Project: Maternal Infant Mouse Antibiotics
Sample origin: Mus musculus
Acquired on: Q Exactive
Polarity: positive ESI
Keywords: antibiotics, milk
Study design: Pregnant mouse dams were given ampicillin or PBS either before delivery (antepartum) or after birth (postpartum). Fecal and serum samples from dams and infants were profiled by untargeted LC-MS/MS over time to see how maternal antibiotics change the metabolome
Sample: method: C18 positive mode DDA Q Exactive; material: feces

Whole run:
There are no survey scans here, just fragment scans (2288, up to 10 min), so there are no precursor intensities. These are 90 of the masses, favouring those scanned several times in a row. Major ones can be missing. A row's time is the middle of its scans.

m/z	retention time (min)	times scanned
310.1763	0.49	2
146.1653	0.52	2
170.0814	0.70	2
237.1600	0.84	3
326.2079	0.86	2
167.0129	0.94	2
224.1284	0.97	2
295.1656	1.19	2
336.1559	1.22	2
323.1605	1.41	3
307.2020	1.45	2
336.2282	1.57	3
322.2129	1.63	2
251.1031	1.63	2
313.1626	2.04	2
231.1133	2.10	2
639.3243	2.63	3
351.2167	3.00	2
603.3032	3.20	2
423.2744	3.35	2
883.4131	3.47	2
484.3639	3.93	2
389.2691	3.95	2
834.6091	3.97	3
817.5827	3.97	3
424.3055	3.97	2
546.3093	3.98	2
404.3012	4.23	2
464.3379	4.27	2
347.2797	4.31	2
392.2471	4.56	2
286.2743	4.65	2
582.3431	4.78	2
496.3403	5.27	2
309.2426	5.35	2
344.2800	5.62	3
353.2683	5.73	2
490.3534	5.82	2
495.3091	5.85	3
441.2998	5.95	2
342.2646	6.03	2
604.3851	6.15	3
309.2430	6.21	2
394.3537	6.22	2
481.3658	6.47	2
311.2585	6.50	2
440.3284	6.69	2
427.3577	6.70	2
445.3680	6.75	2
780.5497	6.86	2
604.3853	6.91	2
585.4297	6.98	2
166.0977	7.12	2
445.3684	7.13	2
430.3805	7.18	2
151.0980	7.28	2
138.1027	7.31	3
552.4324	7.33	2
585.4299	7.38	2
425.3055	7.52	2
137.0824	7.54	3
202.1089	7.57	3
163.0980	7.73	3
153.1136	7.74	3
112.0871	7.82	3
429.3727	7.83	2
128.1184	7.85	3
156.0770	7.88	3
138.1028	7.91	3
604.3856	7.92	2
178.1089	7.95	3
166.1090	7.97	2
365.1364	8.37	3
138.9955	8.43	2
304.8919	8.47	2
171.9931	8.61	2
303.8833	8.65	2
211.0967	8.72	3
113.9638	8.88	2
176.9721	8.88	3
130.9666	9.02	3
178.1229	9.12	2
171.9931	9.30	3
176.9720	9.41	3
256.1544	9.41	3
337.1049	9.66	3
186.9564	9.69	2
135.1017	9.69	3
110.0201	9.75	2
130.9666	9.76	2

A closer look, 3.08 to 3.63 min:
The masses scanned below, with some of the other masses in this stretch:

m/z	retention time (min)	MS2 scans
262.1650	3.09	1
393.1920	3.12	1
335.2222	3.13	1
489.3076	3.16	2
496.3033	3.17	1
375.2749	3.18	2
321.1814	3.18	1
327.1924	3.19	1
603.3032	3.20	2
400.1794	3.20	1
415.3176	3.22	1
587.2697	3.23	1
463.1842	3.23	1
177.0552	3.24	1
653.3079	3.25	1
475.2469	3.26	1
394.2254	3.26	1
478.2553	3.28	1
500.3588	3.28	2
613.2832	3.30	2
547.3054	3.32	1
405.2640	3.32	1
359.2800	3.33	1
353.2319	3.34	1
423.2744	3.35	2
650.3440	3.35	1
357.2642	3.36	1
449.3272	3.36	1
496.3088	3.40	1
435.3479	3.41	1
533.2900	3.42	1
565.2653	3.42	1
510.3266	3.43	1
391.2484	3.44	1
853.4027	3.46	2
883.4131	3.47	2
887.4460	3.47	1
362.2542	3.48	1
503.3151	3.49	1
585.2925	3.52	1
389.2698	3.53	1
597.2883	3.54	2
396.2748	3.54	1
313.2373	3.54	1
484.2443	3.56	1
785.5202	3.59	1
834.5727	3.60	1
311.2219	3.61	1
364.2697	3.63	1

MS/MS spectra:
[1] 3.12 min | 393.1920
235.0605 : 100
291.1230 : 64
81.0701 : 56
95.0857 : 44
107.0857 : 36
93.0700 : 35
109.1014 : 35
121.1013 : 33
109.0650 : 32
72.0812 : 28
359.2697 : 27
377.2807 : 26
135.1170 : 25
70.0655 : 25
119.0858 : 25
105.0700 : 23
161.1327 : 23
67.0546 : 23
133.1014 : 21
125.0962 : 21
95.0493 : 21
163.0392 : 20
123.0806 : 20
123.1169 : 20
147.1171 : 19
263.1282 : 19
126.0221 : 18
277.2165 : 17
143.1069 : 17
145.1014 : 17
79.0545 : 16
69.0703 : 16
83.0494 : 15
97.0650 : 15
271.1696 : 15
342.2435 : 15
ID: Fragments with one fitting formula: 161.1327 C12H17+, 147.1171 C11H15+, 145.1014 C11H13+, 143.1069 C8H15O2+, 125.0962 C8H13O+, 123.1169 C9H15+, 123.0806 C8H11O+, 119.0858 C9H11+, 109.1014 C8H13+, 109.0650 C7H9O+, 107.0857 C8H11+, 105.0700 C8H9+, 97.0650 C6H9O+, 95.0857 C7H11+, 95.0493 C6H7O+, 93.0700 C7H9+, 83.0494 C5H7O+, 81.0701 C6H9+, 79.0545 C6H7+, 72.0812 C4H10N+, 70.0655 C4H8N+, 69.0703 C5H9+, 67.0546 C5H7+. No confident formula. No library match.

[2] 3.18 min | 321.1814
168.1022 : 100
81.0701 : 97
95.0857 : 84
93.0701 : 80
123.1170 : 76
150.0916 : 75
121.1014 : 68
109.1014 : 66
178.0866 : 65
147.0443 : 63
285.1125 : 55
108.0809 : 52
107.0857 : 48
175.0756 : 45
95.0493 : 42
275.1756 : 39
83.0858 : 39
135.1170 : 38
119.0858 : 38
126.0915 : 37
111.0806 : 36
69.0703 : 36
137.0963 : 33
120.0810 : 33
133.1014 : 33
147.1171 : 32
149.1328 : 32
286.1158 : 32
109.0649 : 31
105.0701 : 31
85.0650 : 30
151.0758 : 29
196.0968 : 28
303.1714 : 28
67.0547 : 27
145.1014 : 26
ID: C17H25N2O4+; most likely C17H24N2O4 as [M+H]+. No structure assigned. This scan alone may not settle the call. (p = 0.86).
Peak assignments:
303.1714 C17H23N2O3+ (H2O lost)
275.1756 C16H23N2O2+ (CH2O2 lost)
196.0968 C10H14NO3+
178.0866 C10H12NO2+
175.0756 C11H11O2+
168.1022 C9H14NO2+
151.0758 C9H11O2+
150.0916 C9H12NO+
149.1328 C11H17+
147.1171 C11H15+
147.0443 C9H7O2+
145.1014 C11H13+
137.0963 C9H13O+
126.0915 C7H12NO+
123.1170 C9H15+
120.0810 C8H10N+
119.0858 C9H11+
111.0806 C7H11O+
109.1014 C8H13+
109.0649 C7H9O+
108.0809 C7H10N+
107.0857 C8H11+
105.0701 C8H9+
95.0857 C7H11+
95.0493 C6H7O+
93.0701 C7H9+
85.0650 C5H9O+
83.0858 C6H11+
81.0701 C6H9+
69.0703 C5H9+
67.0547 C5H7+

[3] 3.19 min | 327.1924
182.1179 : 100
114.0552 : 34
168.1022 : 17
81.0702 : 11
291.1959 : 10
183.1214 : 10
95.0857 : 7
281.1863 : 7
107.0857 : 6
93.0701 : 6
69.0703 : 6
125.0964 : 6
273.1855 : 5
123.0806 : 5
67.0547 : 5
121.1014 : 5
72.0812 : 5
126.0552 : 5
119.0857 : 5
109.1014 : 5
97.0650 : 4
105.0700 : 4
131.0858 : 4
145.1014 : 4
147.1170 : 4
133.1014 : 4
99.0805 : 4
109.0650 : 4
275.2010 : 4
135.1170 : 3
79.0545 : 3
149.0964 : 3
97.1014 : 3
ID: Best ion formula, uncertain: C16H27N2O5+. (p = 0.68).
Peak assignments:
281.1863 C15H25N2O3+ (CH2O2 lost)
182.1179 C10H16NO2+
168.1022 C9H14NO2+
145.1014 C11H13+
131.0858 C10H11+
126.0552 C6H8NO2+
125.0964 C8H13O+
123.0806 C8H11O+
119.0857 C9H11+
114.0552 C5H8NO2+
109.1014 C8H13+
107.0857 C8H11+
105.0700 C8H9+
97.0650 C6H9O+
95.0857 C7H11+
93.0701 C7H9+
81.0702 C6H9+
72.0812 C4H10N+
69.0703 C5H9+
67.0547 C5H7+

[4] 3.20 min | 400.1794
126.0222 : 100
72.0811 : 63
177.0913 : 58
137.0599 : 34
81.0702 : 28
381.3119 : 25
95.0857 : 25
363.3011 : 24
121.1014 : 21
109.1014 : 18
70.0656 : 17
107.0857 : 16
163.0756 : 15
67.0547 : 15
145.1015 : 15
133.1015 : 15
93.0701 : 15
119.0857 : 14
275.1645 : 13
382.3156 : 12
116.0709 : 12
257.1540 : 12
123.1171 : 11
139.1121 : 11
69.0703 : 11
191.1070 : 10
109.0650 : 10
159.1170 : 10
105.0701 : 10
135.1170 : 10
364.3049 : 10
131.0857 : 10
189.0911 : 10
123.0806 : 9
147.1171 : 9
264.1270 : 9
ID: Ranked ion formulas (unconfirmed): C19H30NO6S+, score 0.59. If C19H30NO6S+: peaks explained: 275.1645 C17H23O3+, 264.1270 C11H22NO4S+, 257.1540 C17H21O2+, 191.1070 C12H15O2+, 189.0911 C12H13O2+, 177.0913 C11H13O2+, 163.0756 C10H11O2+, 159.1170 C12H15+, 147.1171 C11H15+, 145.1015 C11H13+, 139.1121 C9H15O+, 137.0599 C8H9O2+, 131.0857 C10H11+, 126.0222 C2H8NO3S+, 123.1171 C9H15+, 123.0806 C8H11O+, 119.0857 C9H11+, 116.0709 C5H10NO2+, 109.1014 C8H13+, 109.0650 C7H9O+, 107.0857 C8H11+, 105.0701 C8H9+, 95.0857 C7H11+, 93.0701 C7H9+, 81.0702 C6H9+, 72.0811 C4H10N+, 70.0656 C4H8N+, 69.0703 C5H9+, 67.0547 C5H7+. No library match.

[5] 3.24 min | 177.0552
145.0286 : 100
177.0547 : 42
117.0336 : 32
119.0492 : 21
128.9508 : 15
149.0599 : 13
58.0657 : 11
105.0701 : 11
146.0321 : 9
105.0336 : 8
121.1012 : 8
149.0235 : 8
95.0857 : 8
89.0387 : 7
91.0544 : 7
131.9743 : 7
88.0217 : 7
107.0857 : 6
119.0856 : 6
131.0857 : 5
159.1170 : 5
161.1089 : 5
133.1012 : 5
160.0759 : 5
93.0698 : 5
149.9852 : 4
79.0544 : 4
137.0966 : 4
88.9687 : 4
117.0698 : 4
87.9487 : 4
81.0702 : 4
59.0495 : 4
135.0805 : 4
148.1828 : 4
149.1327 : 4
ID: C10H9O3+; most likely C10H8O3 as [M+H]+. No structure assigned. (p = 0.86).
Peak assignments:
177.0547 C10H9O3+ precursor
149.0599 C9H9O2+ (CO lost)
149.0235 C8H5O3+ (C2H4 lost)
145.0286 C9H5O2+ (CH4O lost)
119.0492 C8H7O+ (C2H2O2 lost)
117.0336 C8H5O+ (C2H4O2 lost)
105.0701 C8H9+ (C2O3 lost)
105.0336 C7H5O+ (C3H4O2 lost)
93.0698 C7H9+ (C3O3 lost)
91.0544 C7H7+ (C3H2O3 lost)
89.0387 C7H5+ (C3H4O3 lost)
79.0544 C6H7+ (C4H2O3 lost)

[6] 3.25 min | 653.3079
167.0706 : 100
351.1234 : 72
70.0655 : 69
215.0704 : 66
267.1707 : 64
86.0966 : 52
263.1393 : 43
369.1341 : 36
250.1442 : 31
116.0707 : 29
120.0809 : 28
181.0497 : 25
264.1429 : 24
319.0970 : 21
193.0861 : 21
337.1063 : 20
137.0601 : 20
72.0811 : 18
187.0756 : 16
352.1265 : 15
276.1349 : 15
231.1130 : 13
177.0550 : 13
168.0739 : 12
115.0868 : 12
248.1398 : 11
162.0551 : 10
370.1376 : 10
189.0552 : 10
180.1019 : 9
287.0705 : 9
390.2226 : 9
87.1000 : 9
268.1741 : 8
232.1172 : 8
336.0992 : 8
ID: Fragments with one fitting formula: 167.0706 C9H11O3+, 137.0601 C8H9O2+, 120.0809 C8H10N+, 116.0707 C5H10NO2+, 115.0868 C5H11N2O+, 86.0966 C5H12N+, 72.0811 C4H10N+, 70.0655 C4H8N+. Ranked ion formulas (unconfirmed): C35H45N2O10+, score 0.20. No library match.

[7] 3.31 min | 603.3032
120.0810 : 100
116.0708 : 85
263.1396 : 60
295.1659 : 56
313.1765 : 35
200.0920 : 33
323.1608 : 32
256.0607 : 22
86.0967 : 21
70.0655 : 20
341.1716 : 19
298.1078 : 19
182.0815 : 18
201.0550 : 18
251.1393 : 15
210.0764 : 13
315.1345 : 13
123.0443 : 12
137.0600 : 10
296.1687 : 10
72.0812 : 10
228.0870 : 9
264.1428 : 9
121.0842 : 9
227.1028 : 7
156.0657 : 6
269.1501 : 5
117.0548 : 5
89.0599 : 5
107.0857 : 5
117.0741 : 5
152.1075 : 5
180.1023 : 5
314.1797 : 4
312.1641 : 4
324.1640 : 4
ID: C30H43N4O9+; most likely C30H42N4O9 as [M+H]+. No structure assigned. (p = 0.89).
Peak assignments:
341.1716 C16H25N2O6+
323.1608 C16H23N2O5+
315.1345 C17H19N2O4+
313.1765 C15H25N2O5+
298.1078 C17H16NO4+
295.1659 C15H23N2O4+
269.1501 C13H21N2O4+
263.1396 C14H19N2O3+
256.0607 C14H10NO4+
251.1393 C13H19N2O3+
228.0870 C10H14NO5+
227.1028 C10H15N2O4+
210.0764 C10H12NO4+
201.0550 C12H9O3+
200.0920 C9H14NO4+
182.0815 C9H12NO3+
180.1023 C10H14NO2+
156.0657 C7H10NO3+
152.1075 C9H14NO+
137.0600 C8H9O2+
123.0443 C7H7O2+
120.0810 C8H10N+
117.0548 C5H9O3+
116.0708 C5H10NO2+
107.0857 C8H11+
89.0599 C4H9O2+
86.0967 C5H12N+
72.0812 C4H10N+
70.0655 C4H8N+

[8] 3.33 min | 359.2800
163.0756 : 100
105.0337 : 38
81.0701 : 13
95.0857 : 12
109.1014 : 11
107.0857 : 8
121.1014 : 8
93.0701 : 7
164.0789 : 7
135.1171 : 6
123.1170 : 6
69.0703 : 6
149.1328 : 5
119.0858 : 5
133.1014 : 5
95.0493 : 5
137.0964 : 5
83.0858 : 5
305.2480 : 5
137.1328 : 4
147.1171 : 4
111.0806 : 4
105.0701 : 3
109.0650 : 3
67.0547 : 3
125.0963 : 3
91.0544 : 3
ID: Best ion formula, uncertain: C20H39O5+. (p = 0.54).
Peak assignments:
305.2480 C20H33O2+ (3 H2O lost)
163.0756 C10H11O2+
149.1328 C11H17+
137.0964 C9H13O+
123.1170 C9H15+
119.0858 C9H11+
109.1014 C8H13+
107.0857 C8H11+
105.0337 C7H5O+
95.0857 C7H11+
95.0493 C6H7O+
93.0701 C7H9+
83.0858 C6H11+
81.0701 C6H9+
69.0703 C5H9+

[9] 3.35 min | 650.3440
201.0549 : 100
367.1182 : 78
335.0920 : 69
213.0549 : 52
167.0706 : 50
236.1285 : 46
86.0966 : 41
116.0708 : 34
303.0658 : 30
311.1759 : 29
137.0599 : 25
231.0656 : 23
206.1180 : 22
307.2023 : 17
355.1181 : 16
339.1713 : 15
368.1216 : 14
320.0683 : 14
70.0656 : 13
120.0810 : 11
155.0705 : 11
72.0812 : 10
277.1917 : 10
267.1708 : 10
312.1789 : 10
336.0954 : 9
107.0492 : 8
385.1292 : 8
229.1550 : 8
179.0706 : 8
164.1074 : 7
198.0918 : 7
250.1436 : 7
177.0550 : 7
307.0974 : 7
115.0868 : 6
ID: Fragments with one fitting formula: 167.0706 C9H11O3+, 164.1074 C10H14NO+, 155.0705 C8H11O3+, 137.0599 C8H9O2+, 120.0810 C8H10N+, 116.0708 C5H10NO2+, 115.0868 C5H11N2O+, 107.0492 C7H7O+, 86.0966 C5H12N+, 72.0812 C4H10N+, 70.0656 C4H8N+. Ranked ion formulas (unconfirmed): C36H48N3O8+, score 0.24. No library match.

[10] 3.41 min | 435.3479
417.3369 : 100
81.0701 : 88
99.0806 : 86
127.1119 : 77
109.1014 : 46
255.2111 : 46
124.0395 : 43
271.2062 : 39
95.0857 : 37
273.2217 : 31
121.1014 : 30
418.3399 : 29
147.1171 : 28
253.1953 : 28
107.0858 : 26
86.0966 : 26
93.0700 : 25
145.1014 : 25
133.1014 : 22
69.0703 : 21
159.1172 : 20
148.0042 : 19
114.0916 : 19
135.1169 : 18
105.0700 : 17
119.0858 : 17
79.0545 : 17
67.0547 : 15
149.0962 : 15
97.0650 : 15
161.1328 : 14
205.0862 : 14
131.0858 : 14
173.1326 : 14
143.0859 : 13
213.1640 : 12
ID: Neutral losses: H2O to 417.3369. Fragments with one fitting formula: 173.1326 C13H17+, 161.1328 C12H17+, 159.1172 C12H15+, 149.0962 C10H13O+, 147.1171 C11H15+, 145.1014 C11H13+, 143.0859 C11H11+, 131.0858 C10H11+, 127.1119 C8H15O+, 124.0395 C6H6NO2+, 119.0858 C9H11+, 114.0916 C6H12NO+, 109.1014 C8H13+, 107.0858 C8H11+, 105.0700 C8H9+, 99.0806 C6H11O+, 97.0650 C6H9O+, 95.0857 C7H11+, 93.0700 C7H9+, 86.0966 C5H12N+, 81.0701 C6H9+, 79.0545 C6H7+, 69.0703 C5H9+, 67.0547 C5H7+. No confident formula. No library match.

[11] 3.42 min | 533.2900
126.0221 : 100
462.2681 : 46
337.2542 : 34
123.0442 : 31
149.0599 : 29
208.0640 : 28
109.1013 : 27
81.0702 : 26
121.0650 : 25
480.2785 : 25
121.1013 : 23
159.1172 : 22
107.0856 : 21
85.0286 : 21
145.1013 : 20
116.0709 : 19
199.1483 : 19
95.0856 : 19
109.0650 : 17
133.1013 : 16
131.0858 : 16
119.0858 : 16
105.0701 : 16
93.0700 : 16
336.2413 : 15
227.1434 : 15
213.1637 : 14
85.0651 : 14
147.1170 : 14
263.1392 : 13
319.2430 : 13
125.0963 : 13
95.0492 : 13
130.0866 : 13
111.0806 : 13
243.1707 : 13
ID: Best ion formula, uncertain: C25H45N2O8S+. This ion alone may not settle the call. (p = 0.80).
Peak assignments:
336.2413 C19H32N2O3+•
319.2430 C24H31+
263.1392 C14H19N2O3+
243.1707 C12H23N2O3+
227.1434 C16H19O+
213.1637 C16H21+
208.0640 C7H14NO4S+
199.1483 C15H19+
159.1172 C12H15+
149.0599 C9H9O2+
147.1170 C11H15+
145.1013 C11H13+
131.0858 C10H11+
130.0866 C6H12NO2+
126.0221 C2H8NO3S+
125.0963 C8H13O+
123.0442 C7H7O2+
121.0650 C8H9O+
119.0858 C9H11+
116.0709 C5H10NO2+
111.0806 C7H11O+
109.1013 C8H13+
109.0650 C7H9O+
107.0856 C8H11+
105.0701 C8H9+
95.0856 C7H11+
95.0492 C6H7O+
93.0700 C7H9+
85.0651 C5H9O+
85.0286 C4H5O2+
81.0702 C6H9+

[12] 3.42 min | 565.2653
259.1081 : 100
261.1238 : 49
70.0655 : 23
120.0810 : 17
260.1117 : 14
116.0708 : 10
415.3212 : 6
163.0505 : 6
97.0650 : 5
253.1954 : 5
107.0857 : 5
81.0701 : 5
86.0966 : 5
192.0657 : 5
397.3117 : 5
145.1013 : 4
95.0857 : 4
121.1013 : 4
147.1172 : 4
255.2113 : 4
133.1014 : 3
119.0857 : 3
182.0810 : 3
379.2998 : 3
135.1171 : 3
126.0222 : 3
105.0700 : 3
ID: Fragments with one fitting formula: 120.0810 C8H10N+, 116.0708 C5H10NO2+, 107.0857 C8H11+, 97.0650 C6H9O+, 81.0701 C6H9+, 70.0655 C4H8N+. No confident formula. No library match.

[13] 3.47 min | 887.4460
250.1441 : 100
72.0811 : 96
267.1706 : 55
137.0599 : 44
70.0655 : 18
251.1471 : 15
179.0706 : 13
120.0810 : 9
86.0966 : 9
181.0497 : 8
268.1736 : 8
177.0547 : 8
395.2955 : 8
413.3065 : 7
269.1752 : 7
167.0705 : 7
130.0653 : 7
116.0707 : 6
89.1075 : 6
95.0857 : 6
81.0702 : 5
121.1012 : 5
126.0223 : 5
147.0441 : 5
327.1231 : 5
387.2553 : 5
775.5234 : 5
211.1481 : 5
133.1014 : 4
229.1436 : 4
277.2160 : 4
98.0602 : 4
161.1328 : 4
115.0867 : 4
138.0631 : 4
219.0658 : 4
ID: Fragments with one fitting formula: 167.0705 C9H11O3+, 137.0599 C8H9O2+, 130.0653 C9H8N+, 120.0810 C8H10N+, 116.0707 C5H10NO2+, 95.0857 C7H11+, 89.1075 C4H13N2+, 86.0966 C5H12N+, 81.0702 C6H9+, 72.0811 C4H10N+, 70.0655 C4H8N+. No confident formula. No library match.

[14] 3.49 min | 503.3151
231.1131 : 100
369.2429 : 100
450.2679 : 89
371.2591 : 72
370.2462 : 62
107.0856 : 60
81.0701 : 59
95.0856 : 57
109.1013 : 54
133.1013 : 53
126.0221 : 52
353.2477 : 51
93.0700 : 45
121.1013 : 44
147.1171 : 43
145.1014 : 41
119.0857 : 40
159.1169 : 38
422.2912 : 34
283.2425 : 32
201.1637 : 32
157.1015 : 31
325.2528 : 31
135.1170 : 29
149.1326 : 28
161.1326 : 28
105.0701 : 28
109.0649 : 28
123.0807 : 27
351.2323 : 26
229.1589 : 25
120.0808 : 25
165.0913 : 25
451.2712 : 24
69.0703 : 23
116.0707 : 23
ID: Best ion formula, uncertain: C25H47N2O6S+. (p = 0.70). Likely class: Steroids and steroid derivatives.
Peak assignments:
450.2679 C25H40NO4S+ (2 H2O + NH3 lost)
422.2912 C24H40NO5+
371.2591 C24H35O3+
370.2462 C19H34N2O5+•
325.2528 C23H33O+
231.1131 C13H15N2O2+
229.1589 C16H21O+
201.1637 C15H21+
165.0913 C10H13O2+
161.1326 C12H17+
159.1169 C12H15+
157.1015 C12H13+
149.1326 C11H17+
147.1171 C11H15+
145.1014 C11H13+
126.0221 C2H8NO3S+
123.0807 C8H11O+
120.0808 C8H10N+
119.0857 C9H11+
116.0707 C5H10NO2+
109.1013 C8H13+
109.0649 C7H9O+
107.0856 C8H11+
105.0701 C8H9+
95.0856 C7H11+
93.0700 C7H9+
81.0701 C6H9+
69.0703 C5H9+

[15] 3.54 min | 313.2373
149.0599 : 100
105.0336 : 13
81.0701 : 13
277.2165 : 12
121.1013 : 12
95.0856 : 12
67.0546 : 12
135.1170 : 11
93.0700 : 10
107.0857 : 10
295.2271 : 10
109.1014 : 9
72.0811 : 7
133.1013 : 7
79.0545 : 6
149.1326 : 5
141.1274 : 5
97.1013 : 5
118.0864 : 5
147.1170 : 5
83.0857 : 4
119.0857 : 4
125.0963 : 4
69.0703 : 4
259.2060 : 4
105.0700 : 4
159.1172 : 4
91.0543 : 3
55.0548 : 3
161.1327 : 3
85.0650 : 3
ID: Ion formula C18H33O4+; adduct and structure open. This scan alone may not settle the call. (p = 0.90).
Peak assignments:
295.2271 C18H31O3+ (H2O lost)
277.2165 C18H29O2+ (2 H2O lost)
149.1326 C11H17+
149.0599 C9H9O2+
147.1170 C11H15+
141.1274 C9H17O+
125.0963 C8H13O+
119.0857 C9H11+
109.1014 C8H13+
107.0857 C8H11+
105.0336 C7H5O+
97.1013 C7H13+
95.0856 C7H11+
93.0700 C7H9+
83.0857 C6H11+
81.0701 C6H9+
79.0545 C6H7+
67.0546 C5H7+

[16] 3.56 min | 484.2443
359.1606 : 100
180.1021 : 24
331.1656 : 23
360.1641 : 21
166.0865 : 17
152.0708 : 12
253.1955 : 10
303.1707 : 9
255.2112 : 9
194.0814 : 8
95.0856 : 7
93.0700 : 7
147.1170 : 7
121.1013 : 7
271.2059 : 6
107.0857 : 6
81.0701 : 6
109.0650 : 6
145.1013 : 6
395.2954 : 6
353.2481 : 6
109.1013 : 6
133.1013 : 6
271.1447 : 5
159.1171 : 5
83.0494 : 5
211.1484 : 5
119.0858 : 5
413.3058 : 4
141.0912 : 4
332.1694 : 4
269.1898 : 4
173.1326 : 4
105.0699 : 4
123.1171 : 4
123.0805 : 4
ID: Best ion formula, uncertain: C26H34N3O6+. (p = 0.57).
Peak assignments:
359.1606 C19H23N2O5+
353.2481 C24H33O2+
331.1656 C18H23N2O4+
303.1707 C17H23N2O3+
271.2059 C19H27O+
271.1447 C16H19N2O2+
269.1898 C19H25O+
255.2112 C19H27+
253.1955 C19H25+
211.1484 C16H19+
194.0814 C10H12NO3+
180.1021 C10H14NO2+
166.0865 C9H12NO2+
159.1171 C12H15+
152.0708 C8H10NO2+
147.1170 C11H15+
145.1013 C11H13+
141.0912 C8H13O2+
119.0858 C9H11+
109.1013 C8H13+
109.0650 C7H9O+
107.0857 C8H11+
95.0856 C7H11+
93.0700 C7H9+
83.0494 C5H7O+
81.0701 C6H9+

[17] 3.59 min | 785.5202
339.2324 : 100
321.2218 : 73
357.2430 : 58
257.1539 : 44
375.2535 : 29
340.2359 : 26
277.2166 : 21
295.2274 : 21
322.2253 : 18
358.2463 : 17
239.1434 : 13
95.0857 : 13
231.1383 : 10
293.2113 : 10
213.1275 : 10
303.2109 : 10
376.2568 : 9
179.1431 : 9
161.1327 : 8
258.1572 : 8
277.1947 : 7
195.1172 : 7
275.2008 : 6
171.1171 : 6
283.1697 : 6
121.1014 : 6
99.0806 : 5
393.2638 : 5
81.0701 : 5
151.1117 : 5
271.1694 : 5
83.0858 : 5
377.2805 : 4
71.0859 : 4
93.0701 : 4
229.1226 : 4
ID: Best ion formula, uncertain: C46H73O10+. (p = 0.77).
Peak assignments:
393.2638 C23H37O5+
375.2535 C23H35O4+
357.2430 C23H33O3+
339.2324 C23H31O2+
321.2218 C23H29O+
303.2109 C23H27+
295.2274 C18H31O3+
293.2113 C18H29O3+
283.1697 C19H23O2+
277.2166 C18H29O2+
277.1947 C21H25+
275.2008 C18H27O2+
271.1694 C18H23O2+
257.1539 C17H21O2+
239.1434 C17H19O+
231.1383 C15H19O2+
229.1226 C15H17O2+
213.1275 C15H17O+
195.1172 C15H15+
179.1431 C12H19O+
171.1171 C13H15+
161.1327 C12H17+
151.1117 C10H15O+
99.0806 C6H11O+
95.0857 C7H11+
93.0701 C7H9+
83.0858 C6H11+
81.0701 C6H9+
71.0859 C5H11+

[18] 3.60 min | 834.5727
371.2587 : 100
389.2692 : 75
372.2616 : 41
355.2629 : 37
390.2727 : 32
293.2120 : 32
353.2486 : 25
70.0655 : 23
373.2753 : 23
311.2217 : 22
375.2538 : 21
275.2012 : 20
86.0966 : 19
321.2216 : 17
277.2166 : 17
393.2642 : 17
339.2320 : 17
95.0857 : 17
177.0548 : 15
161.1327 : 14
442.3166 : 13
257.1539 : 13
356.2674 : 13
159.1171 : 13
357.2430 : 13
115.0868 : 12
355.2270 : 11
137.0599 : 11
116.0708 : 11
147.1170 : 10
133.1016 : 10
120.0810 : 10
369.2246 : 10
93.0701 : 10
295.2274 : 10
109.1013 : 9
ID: Fragments with one fitting formula: 161.1327 C12H17+, 159.1171 C12H15+, 147.1170 C11H15+, 137.0599 C8H9O2+, 120.0810 C8H10N+, 116.0708 C5H10NO2+, 115.0868 C5H11N2O+, 109.1013 C8H13+, 95.0857 C7H11+, 93.0701 C7H9+, 86.0966 C5H12N+, 70.0655 C4H8N+. No confident formula. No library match.

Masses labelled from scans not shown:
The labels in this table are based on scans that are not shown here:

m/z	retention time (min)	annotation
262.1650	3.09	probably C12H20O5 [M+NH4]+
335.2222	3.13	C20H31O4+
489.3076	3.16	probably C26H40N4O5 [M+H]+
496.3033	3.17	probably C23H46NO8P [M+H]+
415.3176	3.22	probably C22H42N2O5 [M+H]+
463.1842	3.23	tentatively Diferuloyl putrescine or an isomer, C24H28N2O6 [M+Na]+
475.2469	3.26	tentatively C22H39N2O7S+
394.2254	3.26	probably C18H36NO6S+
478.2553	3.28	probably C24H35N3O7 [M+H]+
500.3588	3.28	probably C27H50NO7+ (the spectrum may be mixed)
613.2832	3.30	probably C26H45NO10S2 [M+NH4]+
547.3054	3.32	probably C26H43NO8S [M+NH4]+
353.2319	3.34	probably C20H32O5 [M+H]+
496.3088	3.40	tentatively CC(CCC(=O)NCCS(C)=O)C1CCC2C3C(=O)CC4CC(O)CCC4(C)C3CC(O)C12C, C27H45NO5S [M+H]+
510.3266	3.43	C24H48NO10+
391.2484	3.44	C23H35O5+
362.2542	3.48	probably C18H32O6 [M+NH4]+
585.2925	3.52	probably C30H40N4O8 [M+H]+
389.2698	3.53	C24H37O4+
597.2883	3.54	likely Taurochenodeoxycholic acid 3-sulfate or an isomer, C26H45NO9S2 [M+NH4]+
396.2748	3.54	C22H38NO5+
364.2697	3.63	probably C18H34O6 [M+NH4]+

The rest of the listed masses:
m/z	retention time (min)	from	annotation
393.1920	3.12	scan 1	unknown
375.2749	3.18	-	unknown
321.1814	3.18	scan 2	probably C17H24N2O4 [M+H]+
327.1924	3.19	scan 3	tentatively C16H27N2O5+
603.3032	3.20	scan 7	probably C30H42N4O9 [M+H]+
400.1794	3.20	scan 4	unknown
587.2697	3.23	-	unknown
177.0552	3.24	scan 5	probably C10H8O3 [M+H]+
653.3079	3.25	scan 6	unknown
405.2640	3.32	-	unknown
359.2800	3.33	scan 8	tentatively C20H39O5+
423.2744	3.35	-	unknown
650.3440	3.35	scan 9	unknown
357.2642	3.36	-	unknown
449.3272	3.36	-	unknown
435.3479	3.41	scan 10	unknown
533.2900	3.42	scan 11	tentatively C25H45N2O8S+
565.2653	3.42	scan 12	unknown
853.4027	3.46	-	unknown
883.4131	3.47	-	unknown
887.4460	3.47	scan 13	unknown
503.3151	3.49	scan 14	tentatively C25H47N2O6S+
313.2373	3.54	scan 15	probably C18H33O4+
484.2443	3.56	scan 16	tentatively C26H34N3O6+
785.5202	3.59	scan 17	tentatively C46H73O10+
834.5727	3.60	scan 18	unknown
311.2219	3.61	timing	probably [M+H-2H2O]+ of the molecule that gives 364.2697 (C18H34O6)

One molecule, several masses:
- At 3.63 min, 2 masses probably come from one molecule, C18H34O6: 364.2697 [M+NH4]+ and 311.2219 [M+H-2H2O]+.